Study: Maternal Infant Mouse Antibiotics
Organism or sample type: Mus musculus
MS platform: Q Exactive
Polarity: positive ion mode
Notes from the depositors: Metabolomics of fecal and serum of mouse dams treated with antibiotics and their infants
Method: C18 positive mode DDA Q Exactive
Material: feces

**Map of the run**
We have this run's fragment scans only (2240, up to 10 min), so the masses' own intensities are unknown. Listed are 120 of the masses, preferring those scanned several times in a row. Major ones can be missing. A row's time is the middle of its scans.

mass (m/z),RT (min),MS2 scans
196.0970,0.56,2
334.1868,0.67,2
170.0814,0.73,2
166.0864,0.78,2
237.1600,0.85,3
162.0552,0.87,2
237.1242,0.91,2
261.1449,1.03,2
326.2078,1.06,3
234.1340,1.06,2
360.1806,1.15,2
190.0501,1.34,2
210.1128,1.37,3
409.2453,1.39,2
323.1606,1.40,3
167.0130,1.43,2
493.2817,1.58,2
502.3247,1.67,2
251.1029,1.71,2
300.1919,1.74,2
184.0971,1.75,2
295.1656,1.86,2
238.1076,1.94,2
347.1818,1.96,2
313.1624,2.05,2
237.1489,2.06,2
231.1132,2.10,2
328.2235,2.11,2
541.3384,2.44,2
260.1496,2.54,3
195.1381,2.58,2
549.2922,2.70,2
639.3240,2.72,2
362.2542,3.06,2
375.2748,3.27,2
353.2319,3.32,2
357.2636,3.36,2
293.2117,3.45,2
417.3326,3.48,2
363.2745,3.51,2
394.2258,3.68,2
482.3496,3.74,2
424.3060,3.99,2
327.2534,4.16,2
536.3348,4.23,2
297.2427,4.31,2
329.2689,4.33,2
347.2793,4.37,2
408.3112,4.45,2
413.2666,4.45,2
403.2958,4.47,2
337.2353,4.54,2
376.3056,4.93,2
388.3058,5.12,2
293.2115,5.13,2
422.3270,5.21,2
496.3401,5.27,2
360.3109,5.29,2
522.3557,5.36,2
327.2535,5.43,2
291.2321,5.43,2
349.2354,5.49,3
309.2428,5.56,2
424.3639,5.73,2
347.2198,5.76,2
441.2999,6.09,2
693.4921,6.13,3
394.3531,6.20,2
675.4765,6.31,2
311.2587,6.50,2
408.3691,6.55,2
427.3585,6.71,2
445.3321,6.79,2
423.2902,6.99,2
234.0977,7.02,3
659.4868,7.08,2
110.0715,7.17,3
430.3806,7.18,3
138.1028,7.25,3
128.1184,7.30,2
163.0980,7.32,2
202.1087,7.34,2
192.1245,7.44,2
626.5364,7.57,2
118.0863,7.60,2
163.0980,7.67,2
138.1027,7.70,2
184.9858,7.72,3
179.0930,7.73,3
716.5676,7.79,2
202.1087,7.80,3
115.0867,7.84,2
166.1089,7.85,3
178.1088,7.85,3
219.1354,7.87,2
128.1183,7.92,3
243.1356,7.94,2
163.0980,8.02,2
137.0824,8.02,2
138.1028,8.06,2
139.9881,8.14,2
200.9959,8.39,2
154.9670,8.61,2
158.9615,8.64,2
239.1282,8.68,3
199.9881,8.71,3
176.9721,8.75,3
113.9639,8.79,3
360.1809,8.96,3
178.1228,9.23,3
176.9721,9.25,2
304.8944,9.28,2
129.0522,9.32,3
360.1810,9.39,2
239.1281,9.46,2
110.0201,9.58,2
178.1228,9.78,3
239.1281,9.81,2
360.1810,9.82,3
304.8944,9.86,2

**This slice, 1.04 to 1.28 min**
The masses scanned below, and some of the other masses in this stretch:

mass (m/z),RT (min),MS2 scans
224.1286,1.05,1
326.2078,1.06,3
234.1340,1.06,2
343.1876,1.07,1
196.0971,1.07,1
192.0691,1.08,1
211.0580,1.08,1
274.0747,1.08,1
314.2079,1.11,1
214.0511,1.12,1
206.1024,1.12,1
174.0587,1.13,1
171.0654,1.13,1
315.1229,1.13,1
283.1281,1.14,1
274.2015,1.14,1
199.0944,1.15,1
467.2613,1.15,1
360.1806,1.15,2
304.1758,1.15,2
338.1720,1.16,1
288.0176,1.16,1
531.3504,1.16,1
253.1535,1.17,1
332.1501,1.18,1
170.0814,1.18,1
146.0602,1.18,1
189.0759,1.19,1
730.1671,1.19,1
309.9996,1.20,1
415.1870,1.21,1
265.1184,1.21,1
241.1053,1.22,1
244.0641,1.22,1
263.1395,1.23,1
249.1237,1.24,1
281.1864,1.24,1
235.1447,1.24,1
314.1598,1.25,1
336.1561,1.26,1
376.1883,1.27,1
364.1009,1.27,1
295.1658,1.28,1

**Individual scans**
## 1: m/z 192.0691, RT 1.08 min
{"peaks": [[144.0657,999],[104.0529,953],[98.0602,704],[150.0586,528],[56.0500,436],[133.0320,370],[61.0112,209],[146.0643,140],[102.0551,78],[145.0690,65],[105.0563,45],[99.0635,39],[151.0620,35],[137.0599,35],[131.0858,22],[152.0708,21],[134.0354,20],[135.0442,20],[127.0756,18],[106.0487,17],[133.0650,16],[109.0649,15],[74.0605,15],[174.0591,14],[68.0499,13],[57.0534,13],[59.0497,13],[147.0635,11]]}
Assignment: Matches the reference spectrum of N-acetyl-dl-methionine. Formula C7H13NO3S, ion [M+H]+, structure CSCCC(NC(C)=O)C(=O)O. Ambiguous: CCCC(=O)NC(CS)C(=O)O fits too. (Carboxylic acids and derivatives).
Peak assignments:
  174.0591 = C7H12NO2S+ (loss of H2O)
  150.0586 = C5H12NO2S+ (loss of C2H2O)
  146.0643 = C6H12NOS+ (loss of CH2O2)
  144.0657 = C6H10NO3+ (loss of CH4S)
  133.0320 = C5H9O2S+ (loss of C2H5NO)
  104.0529 = C4H10NS+ (loss of C3H4O3)
  102.0551 = C4H8NO2+ (loss of C3H6OS)
  98.0602 = C5H8NO+ (loss of C2H6O2S)
  61.0112 = C2H5S+ (loss of C5H9NO3)
  56.0500 = C3H6N+ (loss of C4H8O3S)

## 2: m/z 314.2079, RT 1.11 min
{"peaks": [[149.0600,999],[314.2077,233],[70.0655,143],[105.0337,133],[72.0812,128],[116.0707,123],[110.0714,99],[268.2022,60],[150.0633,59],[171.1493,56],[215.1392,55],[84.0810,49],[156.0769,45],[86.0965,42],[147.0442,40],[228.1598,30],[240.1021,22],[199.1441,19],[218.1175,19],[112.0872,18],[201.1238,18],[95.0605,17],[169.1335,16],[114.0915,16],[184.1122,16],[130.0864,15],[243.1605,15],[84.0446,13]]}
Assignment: C15H28N3O4+; most likely C15H27N3O4 as [M+H]+. No structure assigned.
Possible structures for C15H27N3O4 [M+H]+ (probability):
  Val-Val-Pro, CC(C)C(N)C(=O)NC(C(=O)N1CCCC1C(=O)O)C(C)C 28%
  none of these 72%
Peak assignments:
  314.2077 = C15H28N3O4+ precursor
  268.2022 = C14H26N3O2+ (loss of CH2O2)
  215.1392 = C10H19N2O3+ (loss of C5H9NO)
  171.1493 = C9H19N2O+ (loss of C6H9NO3)
  156.0769 = C6H10N3O2+ (loss of C9H18O2)
  149.0600 = C9H9O2+
  116.0707 = C5H10NO2+ (loss of C10H18N2O2)
  110.0714 = C5H8N3+
  105.0337 = C7H5O+
  86.0965 = C5H12N+
  84.0810 = C5H10N+
  72.0812 = C4H10N+
  70.0655 = C4H8N+

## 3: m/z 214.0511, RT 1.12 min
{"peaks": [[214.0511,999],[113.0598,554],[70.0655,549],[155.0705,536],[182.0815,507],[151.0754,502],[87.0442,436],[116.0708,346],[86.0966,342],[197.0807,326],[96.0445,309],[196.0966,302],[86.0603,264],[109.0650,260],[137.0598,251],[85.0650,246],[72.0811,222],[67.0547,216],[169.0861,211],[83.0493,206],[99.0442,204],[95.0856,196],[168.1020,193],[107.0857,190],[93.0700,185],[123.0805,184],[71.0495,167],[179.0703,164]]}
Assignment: Appears at about the same time as scan 1, and together they fit one molecule, C7H13NO3S, as [M+H]+ there and [M+Na]+ here. [M+Na]+ of C7H13NO3S, probably N-acetyl-dl-methionine, CSCCC(NC(C)=O)C(=O)O. Class: Carboxylic acids and derivatives. Another ion of the same compound would help confirm this.
Peak assignments:
  214.0511 = C7H13NNaO3S+ precursor
  116.0708 = C5H10NO2+ (loss of C2H3NaOS)
  113.0598 = C6H9O2+ (loss of CH4NNaOS)
  109.0650 = C7H9O+
  99.0442 = C5H7O2+ (loss of C2H6NNaOS)
  96.0445 = C5H6NO+
  95.0856 = C7H11+ (loss of H2NNaO3S)
  93.0700 = C7H9+
  87.0442 = C4H7O2+ (loss of C3H6NNaOS)
  86.0966 = C5H12N+ (loss of C2HNaO3S)
  86.0603 = C4H8NO+ (loss of C3H5NaO2S)
  85.0650 = C5H9O+ (loss of C2H4NNaO2S)
  83.0493 = C5H7O+ (loss of C2H6NNaO2S)
  72.0811 = C4H10N+ (loss of C3H3NaO3S)
  71.0495 = C4H7O+ (loss of C3H6NNaO2S)
  70.0655 = C4H8N+ (loss of C3H5NaO3S)
  67.0547 = C5H7+ (loss of C2H6NNaO3S)

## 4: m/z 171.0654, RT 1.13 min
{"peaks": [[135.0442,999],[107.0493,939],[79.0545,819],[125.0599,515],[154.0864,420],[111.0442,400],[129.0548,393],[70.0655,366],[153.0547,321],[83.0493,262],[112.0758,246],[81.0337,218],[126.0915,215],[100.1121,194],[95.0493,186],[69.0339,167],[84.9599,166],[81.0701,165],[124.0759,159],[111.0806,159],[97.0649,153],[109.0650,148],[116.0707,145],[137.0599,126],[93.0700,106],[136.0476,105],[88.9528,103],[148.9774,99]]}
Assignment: Losses from the precursor: 2 H2O to 135.0442, CH2O2 to 125.0599, C2H4O2 to 111.0442, CH2O2 + H2O to 107.0493. Low-mass fragments fit 153.0547 C8H9O3+, 137.0599 C8H9O2+, 129.0548 C6H9O3+, 125.0599 C7H9O2+, 111.0806 C7H11O+, 111.0442 C6H7O2+, 109.0650 C7H9O+, 107.0493 C7H7O+, 97.0649 C6H9O+, 95.0493 C6H7O+, 93.0700 C7H9+, 83.0493 C5H7O+, 81.0701 C6H9+, 81.0337 C5H5O+, 79.0545 C6H7+, 69.0339 C4H5O+.

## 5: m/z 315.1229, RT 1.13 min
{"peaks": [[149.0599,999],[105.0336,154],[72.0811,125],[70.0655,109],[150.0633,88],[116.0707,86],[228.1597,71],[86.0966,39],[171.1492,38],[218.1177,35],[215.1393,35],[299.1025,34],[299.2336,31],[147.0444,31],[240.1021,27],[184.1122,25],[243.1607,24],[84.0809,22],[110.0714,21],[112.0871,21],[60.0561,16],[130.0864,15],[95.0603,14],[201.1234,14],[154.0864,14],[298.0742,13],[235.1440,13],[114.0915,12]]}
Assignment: Low-mass fragments fit 116.0707 C5H10NO2+, 72.0811 C4H10N+, 70.0655 C4H8N+.

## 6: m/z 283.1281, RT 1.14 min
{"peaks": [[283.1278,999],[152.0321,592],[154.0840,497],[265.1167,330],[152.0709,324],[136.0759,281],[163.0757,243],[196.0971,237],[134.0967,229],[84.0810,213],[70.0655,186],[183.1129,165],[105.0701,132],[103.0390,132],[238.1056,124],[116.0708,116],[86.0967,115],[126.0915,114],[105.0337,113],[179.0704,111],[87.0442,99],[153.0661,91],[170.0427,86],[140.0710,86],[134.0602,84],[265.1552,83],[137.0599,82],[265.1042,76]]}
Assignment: Ion formula probably C13H19N2O5+. The call may need more than this one scan.
Peak assignments:
  283.1278 = C13H19N2O5+ precursor
  196.0971 = C10H14NO3+ (loss of C3H5NO2)
  183.1129 = C9H15N2O2+ (loss of C4H4O3)
  179.0704 = C10H11O3+ (loss of C3H8N2O2)
  163.0757 = C10H11O2+ (loss of C3H8N2O3)
  153.0661 = C7H9N2O2+ (loss of C6H10O3)
  152.0709 = C8H10NO2+ (loss of C5H9NO3)
  140.0710 = C7H10NO2+ (loss of C6H9NO3)
  137.0599 = C8H9O2+ (loss of C5H10N2O3)
  136.0759 = C8H10NO+ (loss of C5H9NO4)
  134.0967 = C9H12N+ (loss of C4H7NO5)
  134.0602 = C8H8NO+ (loss of C5H11NO4)
  126.0915 = C7H12NO+ (loss of C6H7NO4)
  116.0708 = C5H10NO2+ (loss of C8H9NO3)
  105.0701 = C8H9+ (loss of C5H10N2O5)
  105.0337 = C7H5O+ (loss of C6H14N2O4)
  103.0390 = C4H7O3+ (loss of C9H12N2O2)
  87.0442 = C4H7O2+ (loss of C9H12N2O3)
  86.0967 = C5H12N+ (loss of C8H7NO5)
  84.0810 = C5H10N+ (loss of C8H9NO5)
  70.0655 = C4H8N+

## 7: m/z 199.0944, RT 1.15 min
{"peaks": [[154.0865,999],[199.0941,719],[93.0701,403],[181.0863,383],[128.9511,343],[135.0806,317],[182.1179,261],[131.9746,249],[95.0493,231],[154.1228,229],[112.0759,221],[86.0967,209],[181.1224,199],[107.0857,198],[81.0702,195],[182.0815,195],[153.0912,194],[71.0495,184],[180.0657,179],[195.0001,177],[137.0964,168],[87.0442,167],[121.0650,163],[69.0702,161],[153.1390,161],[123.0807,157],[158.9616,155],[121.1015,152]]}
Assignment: Low-mass fragments fit 154.0865 C8H12NO2+, 87.0442 C4H7O2+, 71.0495 C4H7O+, 69.0702 C5H9+.

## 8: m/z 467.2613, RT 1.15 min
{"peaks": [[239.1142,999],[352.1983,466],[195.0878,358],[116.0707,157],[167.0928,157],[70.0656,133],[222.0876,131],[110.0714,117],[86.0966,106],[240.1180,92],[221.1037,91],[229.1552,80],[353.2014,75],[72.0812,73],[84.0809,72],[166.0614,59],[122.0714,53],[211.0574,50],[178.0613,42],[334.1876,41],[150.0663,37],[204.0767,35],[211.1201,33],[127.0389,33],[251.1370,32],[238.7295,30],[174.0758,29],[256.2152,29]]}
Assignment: C21H35N6O6+; most likely C21H34N6O6 as [M+H]+. No structure assigned. Class: Polypeptides.
Peak assignments:
  352.1983 = C16H26N5O4+ (loss of C5H9NO2)
  334.1876 = C16H24N5O3+ (loss of C5H11NO3)
  239.1142 = C10H15N4O3+
  229.1552 = C11H21N2O3+
  222.0876 = C10H12N3O3+
  221.1037 = C10H13N4O2+
  211.0574 = C6H7N6O3+
  195.0878 = C8H11N4O2+
  178.0613 = C8H8N3O2+
  167.0928 = C7H11N4O+
  166.0614 = C7H8N3O2+
  122.0714 = C6H8N3+
  116.0707 = C5H10NO2+
  110.0714 = C5H8N3+
  86.0966 = C5H12N+
  84.0809 = C5H10N+
  72.0812 = C4H10N+
  70.0656 = C4H8N+

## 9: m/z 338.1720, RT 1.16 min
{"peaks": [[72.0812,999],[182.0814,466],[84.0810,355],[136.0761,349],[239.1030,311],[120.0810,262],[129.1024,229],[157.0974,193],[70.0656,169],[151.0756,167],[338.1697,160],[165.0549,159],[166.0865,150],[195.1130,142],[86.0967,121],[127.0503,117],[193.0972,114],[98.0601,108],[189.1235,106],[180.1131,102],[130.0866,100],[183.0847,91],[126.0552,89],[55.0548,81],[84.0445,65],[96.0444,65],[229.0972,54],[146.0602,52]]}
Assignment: Tentatively Val-Gly-Tyr, CC(C)C(N)C(=O)NCC(=O)NC(Cc1ccc(O)cc1)C(=O)O or a related isomer (C16H23N3O5, [M+H]+).
Possible structures for C16H23N3O5 [M+H]+ (probability):
  Val-Gly-Tyr, CC(C)C(N)C(=O)NCC(=O)NC(Cc1ccc(O)cc1)C(=O)O 34%
  Gly-Val-Tyr, CC(C)C(NC(=O)CN)C(=O)NC(Cc1ccc(O)cc1)C(=O)O 8%
  none of these 58%
Peak assignments:
  338.1697 = C16H24N3O5+ precursor
  239.1030 = C11H15N2O4+ (loss of C5H9NO)
  229.0972 = C13H13N2O2+
  195.1130 = C10H15N2O2+ (loss of C6H9NO3)
  193.0972 = C10H13N2O2+ (loss of C6H11NO3)
  189.1235 = C8H17N2O3+ (loss of C8H7NO2)
  182.0814 = C9H12NO3+ (loss of C7H12N2O2)
  180.1131 = C9H14N3O+ (loss of C7H10O4)
  166.0865 = C9H12NO2+ (loss of C7H12N2O3)
  165.0549 = C9H9O3+ (loss of C7H15N3O2)
  157.0974 = C7H13N2O2+ (loss of C9H11NO3)
  151.0756 = C9H11O2+ (loss of C7H13N3O3)
  146.0602 = C9H8NO+ (loss of C7H16N2O4)
  136.0761 = C8H10NO+
  130.0866 = C6H12NO2+
  129.1024 = C6H13N2O+
  127.0503 = C5H7N2O2+
  126.0552 = C6H8NO2+
  120.0810 = C8H10N+
  98.0601 = C5H8NO+
  96.0444 = C5H6NO+
  86.0967 = C5H12N+
  84.0810 = C5H10N+
  84.0445 = C4H6NO+
  72.0812 = C4H10N+
  70.0656 = C4H8N+
  55.0548 = C4H7+

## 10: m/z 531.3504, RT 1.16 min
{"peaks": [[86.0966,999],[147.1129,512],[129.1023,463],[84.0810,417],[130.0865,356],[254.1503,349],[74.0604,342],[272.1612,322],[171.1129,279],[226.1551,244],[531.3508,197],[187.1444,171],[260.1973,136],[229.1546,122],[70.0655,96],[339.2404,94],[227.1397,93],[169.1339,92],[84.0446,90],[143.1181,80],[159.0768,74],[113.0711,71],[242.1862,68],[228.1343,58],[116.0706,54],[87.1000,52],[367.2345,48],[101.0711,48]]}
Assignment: C24H47N6O7+; most likely C24H46N6O7 as [M+H]+. No structure assigned. Class: Polypeptides.
Peak assignments:
  531.3508 = C24H47N6O7+ precursor
  367.2345 = C18H31N4O4+ (loss of C6H16N2O3)
  339.2404 = C17H31N4O3+ (loss of C7H16N2O4)
  272.1612 = C12H22N3O4+
  260.1973 = C12H26N3O3+
  254.1503 = C12H20N3O3+
  242.1862 = C12H24N3O2+
  229.1546 = C11H21N2O3+
  228.1343 = C10H18N3O3+
  227.1397 = C11H19N2O3+
  226.1551 = C11H20N3O2+
  187.1444 = C9H19N2O2+
  171.1129 = C8H15N2O2+
  169.1339 = C9H17N2O+
  159.0768 = C6H11N2O3+
  147.1129 = C6H15N2O2+
  143.1181 = C7H15N2O+
  130.0865 = C6H12NO2+
  129.1023 = C6H13N2O+
  116.0706 = C5H10NO2+
  113.0711 = C5H9N2O+
  101.0711 = C4H9N2O+
  86.0966 = C5H12N+
  84.0810 = C5H10N+
  84.0446 = C4H6NO+
  74.0604 = C3H8NO+
  70.0655 = C4H8N+

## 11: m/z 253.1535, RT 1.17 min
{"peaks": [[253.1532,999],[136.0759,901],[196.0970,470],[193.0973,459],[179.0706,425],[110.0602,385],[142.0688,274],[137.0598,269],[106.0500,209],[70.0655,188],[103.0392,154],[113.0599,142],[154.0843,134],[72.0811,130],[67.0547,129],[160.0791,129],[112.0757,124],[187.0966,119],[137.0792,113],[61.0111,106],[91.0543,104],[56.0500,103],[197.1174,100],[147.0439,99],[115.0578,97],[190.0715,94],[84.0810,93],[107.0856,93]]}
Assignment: Ion formula probably C11H22N2NaO3+. The call may need more than this one scan.
Peak assignments:
  253.1532 = C11H22N2NaO3+ precursor
  197.1174 = C11H17O3+
  154.0843 = C6H13NNaO2+ (loss of C5H9NO)
  137.0598 = C8H9O2+
  136.0759 = C8H10NO+
  113.0599 = C6H9O2+ (loss of C5H13N2NaO)
  112.0757 = C6H10NO+ (loss of C5H12NNaO2)
  110.0602 = C6H8NO+
  107.0856 = C8H11+
  106.0500 = C3H8NO3+ (loss of C8H14NNa)
  103.0392 = C4H7O3+ (loss of C7H15N2Na)
  91.0543 = C7H7+
  84.0810 = C5H10N+ (loss of C6H12NNaO3)
  72.0811 = C4H10N+ (loss of C7H12NNaO3)
  70.0655 = C4H8N+ (loss of C7H14NNaO3)
  67.0547 = C5H7+ (loss of C6H15N2NaO3)
  56.0500 = C3H6N+ (loss of C8H16NNaO3)

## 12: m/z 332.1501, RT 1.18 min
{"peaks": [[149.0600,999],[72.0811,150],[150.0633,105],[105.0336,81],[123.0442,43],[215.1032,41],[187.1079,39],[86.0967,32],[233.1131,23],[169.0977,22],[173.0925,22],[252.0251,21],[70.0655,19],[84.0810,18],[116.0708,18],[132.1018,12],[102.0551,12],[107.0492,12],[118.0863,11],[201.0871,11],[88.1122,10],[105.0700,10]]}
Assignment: Likely Diethylene glycol dibenzoate, O=C(OCCOCCOC(=O)c1ccccc1)c1ccccc1 or a close isomer (C18H18O5, [M+NH4]+). Class: Benzene and substituted derivatives.
Possible structures for C18H18O5 [M+NH4]+ (probability):
  Diethylene glycol dibenzoate, O=C(OCCOCCOC(=O)c1ccccc1)c1ccccc1 47%
  none of these 53%
Peak assignments:
  149.0600 = C9H9O2+ (loss of C9H13NO3)
  123.0442 = C7H7O2+
  105.0336 = C7H5O+

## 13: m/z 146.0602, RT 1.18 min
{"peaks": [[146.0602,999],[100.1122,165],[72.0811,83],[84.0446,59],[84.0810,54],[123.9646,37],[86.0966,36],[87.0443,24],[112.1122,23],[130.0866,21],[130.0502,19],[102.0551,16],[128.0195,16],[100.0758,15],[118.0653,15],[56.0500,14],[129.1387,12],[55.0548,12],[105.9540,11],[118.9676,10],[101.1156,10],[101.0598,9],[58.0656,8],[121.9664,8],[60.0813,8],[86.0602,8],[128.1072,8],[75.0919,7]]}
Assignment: Ion formula C9H8NO+; adduct and structure open. This scan alone may not settle the call.

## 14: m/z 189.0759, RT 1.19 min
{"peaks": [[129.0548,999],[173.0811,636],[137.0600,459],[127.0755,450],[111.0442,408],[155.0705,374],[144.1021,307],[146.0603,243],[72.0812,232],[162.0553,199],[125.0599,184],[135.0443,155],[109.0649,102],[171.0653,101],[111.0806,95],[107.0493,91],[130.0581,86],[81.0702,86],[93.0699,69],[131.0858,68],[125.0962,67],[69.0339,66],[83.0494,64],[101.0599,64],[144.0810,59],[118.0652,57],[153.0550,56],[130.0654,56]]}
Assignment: Ion formula C8H13O5+; adduct and structure open. Possibly formed in the source.

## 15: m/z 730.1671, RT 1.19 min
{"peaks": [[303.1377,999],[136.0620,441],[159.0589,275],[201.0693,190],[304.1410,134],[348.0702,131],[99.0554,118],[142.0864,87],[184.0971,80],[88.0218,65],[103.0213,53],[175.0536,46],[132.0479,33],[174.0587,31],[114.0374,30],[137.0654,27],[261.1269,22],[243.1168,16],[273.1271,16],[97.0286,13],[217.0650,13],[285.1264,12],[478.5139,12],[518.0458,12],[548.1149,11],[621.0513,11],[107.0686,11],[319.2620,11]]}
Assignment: [M+H]+ of C23H37N7O14P2S, probably 3'-dephospho-acetyl-coenzyme A, CC(=O)SCCNC(=O)CCNC(=O)C(O)C(C)(C)COP(=O)(O)OP(=O)(O)OCC1OC(n2cnc3c(N)ncnc32)C(O)C1O. Class: Fatty Acyls.
Possible structures for C23H37N7O14P2S [M+H]+ (probability):
  3'-dephospho-acetyl-coenzyme A, CC(=O)SCCNC(=O)CCNC(=O)C(O)C(C)(C)COP(=O)(O)OP(=O)(O)OCC1OC(n2cnc3c(N)ncnc32)C(O)C1O 70%
  none of these 30%
Peak assignments:
  159.0589 = C6H11N2OS+
  136.0620 = C5H6N5+ protonated adenine
  103.0213 = C4H7OS+ (piece *CCSC(C)=O)
  99.0554 = C4H7N2O+
  88.0218 = C3H6NS+

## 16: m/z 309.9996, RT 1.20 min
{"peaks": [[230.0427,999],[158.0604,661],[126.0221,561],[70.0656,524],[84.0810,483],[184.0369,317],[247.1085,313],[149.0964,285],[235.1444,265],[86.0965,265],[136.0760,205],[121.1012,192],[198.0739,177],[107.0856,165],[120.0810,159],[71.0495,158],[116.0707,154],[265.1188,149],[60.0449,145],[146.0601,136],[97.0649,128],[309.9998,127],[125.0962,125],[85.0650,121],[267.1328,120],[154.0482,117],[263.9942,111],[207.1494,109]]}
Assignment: Ion formula probably C10H9NNaO7S+. Another ion of the same compound would help confirm this.

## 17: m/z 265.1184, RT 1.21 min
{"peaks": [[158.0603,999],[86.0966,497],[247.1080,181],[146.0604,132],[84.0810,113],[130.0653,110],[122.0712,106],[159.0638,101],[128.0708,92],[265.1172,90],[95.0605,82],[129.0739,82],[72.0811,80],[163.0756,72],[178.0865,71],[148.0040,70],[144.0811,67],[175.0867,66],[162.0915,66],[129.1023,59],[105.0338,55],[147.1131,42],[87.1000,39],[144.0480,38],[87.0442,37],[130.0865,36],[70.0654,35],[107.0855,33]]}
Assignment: Ion formula C13H17N2O4+; adduct and structure open.
Peak assignments:
  265.1172 = C13H17N2O4+ precursor
  247.1080 = C13H15N2O3+ (loss of H2O)
  178.0865 = C10H12NO2+ (loss of C3H5NO2)
  175.0867 = C10H11N2O+ (loss of C3H6O3)
  163.0756 = C10H11O2+ (loss of C3H6N2O2)
  162.0915 = C10H12NO+ (loss of C3H5NO3)
  158.0603 = C10H8NO+ (loss of C3H9NO3)
  146.0604 = C9H8NO+ (loss of C4H9NO3)
  144.0811 = C10H10N+ (loss of C3H7NO4)
  130.0653 = C9H8N+ (loss of C4H9NO4)
  129.1023 = C6H13N2O+ (loss of C7H4O3)
  128.0708 = C6H10NO2+ (loss of C7H7NO2)
  105.0338 = C7H5O+ (loss of C6H12N2O3)
  95.0605 = C5H7N2+ (loss of C8H10O4)
  86.0966 = C5H12N+ (loss of C8H5NO4)
  84.0810 = C5H10N+ (loss of C8H7NO4)
  72.0811 = C4H10N+ (loss of C9H7NO4)

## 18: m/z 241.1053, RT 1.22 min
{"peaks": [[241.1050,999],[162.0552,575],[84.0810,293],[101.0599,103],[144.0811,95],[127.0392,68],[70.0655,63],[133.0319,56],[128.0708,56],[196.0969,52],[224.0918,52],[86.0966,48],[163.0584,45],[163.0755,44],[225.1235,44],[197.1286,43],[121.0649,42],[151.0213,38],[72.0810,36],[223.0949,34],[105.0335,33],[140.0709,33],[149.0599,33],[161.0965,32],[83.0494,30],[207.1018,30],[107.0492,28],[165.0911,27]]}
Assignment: Low-mass fragments fit 144.0811 C10H10N+, 121.0649 C8H9O+, 101.0599 C5H9O2+, 86.0966 C5H12N+, 84.0810 C5H10N+, 83.0494 C5H7O+, 72.0810 C4H10N+, 70.0655 C4H8N+.

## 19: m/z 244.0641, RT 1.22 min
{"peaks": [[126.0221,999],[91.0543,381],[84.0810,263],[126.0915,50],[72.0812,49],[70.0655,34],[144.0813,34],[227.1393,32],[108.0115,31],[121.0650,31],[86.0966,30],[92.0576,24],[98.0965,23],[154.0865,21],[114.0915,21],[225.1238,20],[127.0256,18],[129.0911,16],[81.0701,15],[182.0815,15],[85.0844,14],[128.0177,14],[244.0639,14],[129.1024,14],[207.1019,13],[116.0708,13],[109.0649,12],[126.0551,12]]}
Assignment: [M+H]+ of C10H13NO4S; best candidate, uncertain: phenylacetyltaurine, O=C(Cc1ccccc1)NCCS(=O)(=O)O.
Possible structures for C10H13NO4S [M+H]+ (probability):
  phenylacetyltaurine, O=C(Cc1ccccc1)NCCS(=O)(=O)O 64%
  none of these 36%
Peak assignments:
  244.0639 = C10H14NO4S+ precursor
  126.0915 = C7H12NO+ (loss of C3H2O3S)
  126.0221 = C2H8NO3S+ (loss of C8H6O)
  91.0543 = C7H7+ (loss of C3H7NO4S)
  84.0810 = C5H10N+ (loss of C5H4O4S)
  72.0812 = C4H10N+ (loss of C6H4O4S)

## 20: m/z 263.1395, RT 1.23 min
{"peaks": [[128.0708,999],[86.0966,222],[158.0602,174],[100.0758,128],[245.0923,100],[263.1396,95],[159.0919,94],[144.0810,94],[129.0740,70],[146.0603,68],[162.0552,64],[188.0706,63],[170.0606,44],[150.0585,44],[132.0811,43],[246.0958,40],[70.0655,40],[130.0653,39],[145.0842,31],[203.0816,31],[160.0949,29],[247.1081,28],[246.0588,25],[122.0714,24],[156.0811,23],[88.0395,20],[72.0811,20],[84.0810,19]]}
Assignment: Tentatively Prolylyphenylalanine, O=C(O)C(Cc1ccccc1)NC(=O)C1CCCN1 or a related isomer (C14H18N2O3, [M+H]+). This scan alone may not settle the call.
Peak assignments:
  263.1396 = C14H19N2O3+ precursor
  188.0706 = C11H10NO2+ (loss of C3H9NO)
  170.0606 = C11H8NO+
  162.0552 = C9H8NO2+ (loss of C5H11NO)
  159.0919 = C10H11N2+ (loss of C4H8O3)
  158.0602 = C10H8NO+ (loss of C4H11NO2)
  146.0603 = C9H8NO+ (loss of C5H11NO2)
  144.0810 = C10H10N+ (loss of C4H9NO3)
  132.0811 = C9H10N+ (loss of C5H9NO3)
  128.0708 = C6H10NO2+ (loss of C8H9NO)
  100.0758 = C5H10NO+ (loss of C9H9NO2)
  86.0966 = C5H12N+ (loss of C9H7NO3)
  70.0655 = C4H8N+ (loss of C10H11NO3)

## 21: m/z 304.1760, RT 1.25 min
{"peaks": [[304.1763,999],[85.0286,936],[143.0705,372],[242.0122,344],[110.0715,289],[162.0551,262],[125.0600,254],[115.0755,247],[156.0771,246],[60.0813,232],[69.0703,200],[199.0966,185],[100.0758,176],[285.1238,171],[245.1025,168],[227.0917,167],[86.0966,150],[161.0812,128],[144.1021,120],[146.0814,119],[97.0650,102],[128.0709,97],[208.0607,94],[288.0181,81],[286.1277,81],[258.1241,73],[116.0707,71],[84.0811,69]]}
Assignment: acylcarnitine; CAR 7:1;O2; C14H25NO6; [M+H]+.
Peak assignments:
  304.1763 = C14H26NO6+ precursor
  245.1025 = C11H17O6+ (loss of C3H9N)
  227.0917 = C11H15O5+
  199.0966 = C10H15O4+ (loss of C4H11NO2)
  162.0551 = C9H8NO2+
  161.0812 = C7H13O4+ (loss of C7H13NO2)
  146.0814 = C6H12NO3+ (loss of C8H14O3)
  144.1021 = C7H14NO2+ (loss of C7H12O4)
  143.0705 = C7H11O3+ (loss of C7H15NO3)
  128.0709 = C6H10NO2+ (loss of C8H16O4)
  125.0600 = C7H9O2+ (loss of C7H17NO4)
  116.0707 = C5H10NO2+ (loss of C9H16O4)
  115.0755 = C6H11O2+ (loss of C8H15NO4)
  100.0758 = C5H10NO+
  97.0650 = C6H9O+
  86.0966 = C5H12N+
  85.0286 = C4H5O2+
  84.0811 = C5H10N+
  69.0703 = C5H9+
  60.0813 = C3H10N+

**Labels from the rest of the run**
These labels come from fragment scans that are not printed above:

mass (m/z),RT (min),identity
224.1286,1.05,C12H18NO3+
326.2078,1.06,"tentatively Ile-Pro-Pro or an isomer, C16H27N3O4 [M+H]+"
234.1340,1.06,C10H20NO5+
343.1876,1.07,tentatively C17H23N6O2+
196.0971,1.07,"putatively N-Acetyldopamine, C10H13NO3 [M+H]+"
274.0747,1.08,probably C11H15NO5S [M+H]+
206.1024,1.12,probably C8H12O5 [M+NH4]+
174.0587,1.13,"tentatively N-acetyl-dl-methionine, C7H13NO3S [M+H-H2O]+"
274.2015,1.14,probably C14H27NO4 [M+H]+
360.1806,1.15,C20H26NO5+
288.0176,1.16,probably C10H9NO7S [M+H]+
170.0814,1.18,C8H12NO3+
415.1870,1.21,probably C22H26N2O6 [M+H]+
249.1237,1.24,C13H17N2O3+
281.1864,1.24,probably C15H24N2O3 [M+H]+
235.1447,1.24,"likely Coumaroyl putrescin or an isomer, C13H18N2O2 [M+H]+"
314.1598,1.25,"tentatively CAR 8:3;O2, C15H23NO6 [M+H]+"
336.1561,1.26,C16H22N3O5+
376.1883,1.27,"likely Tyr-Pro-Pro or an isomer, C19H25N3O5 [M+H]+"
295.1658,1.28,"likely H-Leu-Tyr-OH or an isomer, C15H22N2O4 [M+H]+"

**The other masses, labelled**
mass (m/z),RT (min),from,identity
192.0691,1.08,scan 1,"putatively N-acetyl-dl-methionine or an isomer, C7H13NO3S [M+H]+"
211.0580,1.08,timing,probably [M+Na]+ of the molecule that gives 206.1024 (C8H12O5)
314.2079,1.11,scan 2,probably C15H27N3O4 [M+H]+
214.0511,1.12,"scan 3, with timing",probably [M+Na]+ of the molecule that gives 192.0691 (putatively N-acetyl-dl-methionine or an isomer)
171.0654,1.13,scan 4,no label
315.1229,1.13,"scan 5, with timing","probably [M+H]+ of the molecule that gives 332.1501 (likely Diethylene glycol dibenzoate or an isomer), usually a lab contaminant"
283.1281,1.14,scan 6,tentatively C13H19N2O5+
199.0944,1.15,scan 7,no label
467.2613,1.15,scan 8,probably C21H34N6O6 [M+H]+
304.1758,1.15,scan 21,"CAR 7:1;O2, C14H25NO6 [M+H]+"
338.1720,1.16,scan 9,"tentatively Val-Gly-Tyr or an isomer, C16H23N3O5 [M+H]+"
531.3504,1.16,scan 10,probably C24H46N6O7 [M+H]+
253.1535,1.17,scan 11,tentatively C11H22N2NaO3+
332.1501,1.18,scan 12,"likely Diethylene glycol dibenzoate or an isomer, C18H18O5 [M+NH4]+, usually a lab contaminant"
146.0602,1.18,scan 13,probably C9H8NO+
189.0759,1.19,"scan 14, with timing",probably [M+H]+ of the molecule that gives 206.1024 (C8H12O5)
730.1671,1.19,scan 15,"likely 3'-dephospho-acetyl-coenzyme A, C23H37N7O14P2S [M+H]+"
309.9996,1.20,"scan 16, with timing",probably [M+Na]+ of the molecule that gives 288.0176 (C10H9NO7S)
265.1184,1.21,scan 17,C13H17N2O4+
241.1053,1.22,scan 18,no label
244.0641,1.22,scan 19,"tentatively phenylacetyltaurine, C10H13NO4S [M+H]+"
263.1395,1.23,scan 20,"tentatively Prolylyphenylalanine or an isomer, C14H18N2O3 [M+H]+"
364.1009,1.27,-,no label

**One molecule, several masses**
- At 1.08 min, 2 masses probably come from one molecule, putatively N-acetyl-dl-methionine or an isomer (C7H13NO3S): 192.0691 [M+H]+ and 214.0511 [M+Na]+.
- At 1.12 min, 3 masses probably come from one molecule, C8H12O5: 206.1024 [M+NH4]+, 189.0759 [M+H]+ and 211.0580 [M+Na]+.
- At 1.16 min, 2 masses probably come from one molecule, C10H9NO7S: 288.0176 [M+H]+ and 309.9996 [M+Na]+.
- At 1.18 min, 2 masses probably come from one molecule, likely Diethylene glycol dibenzoate or an isomer (C18H18O5), usually a lab contaminant: 332.1501 [M+NH4]+ and 315.1229 [M+H]+.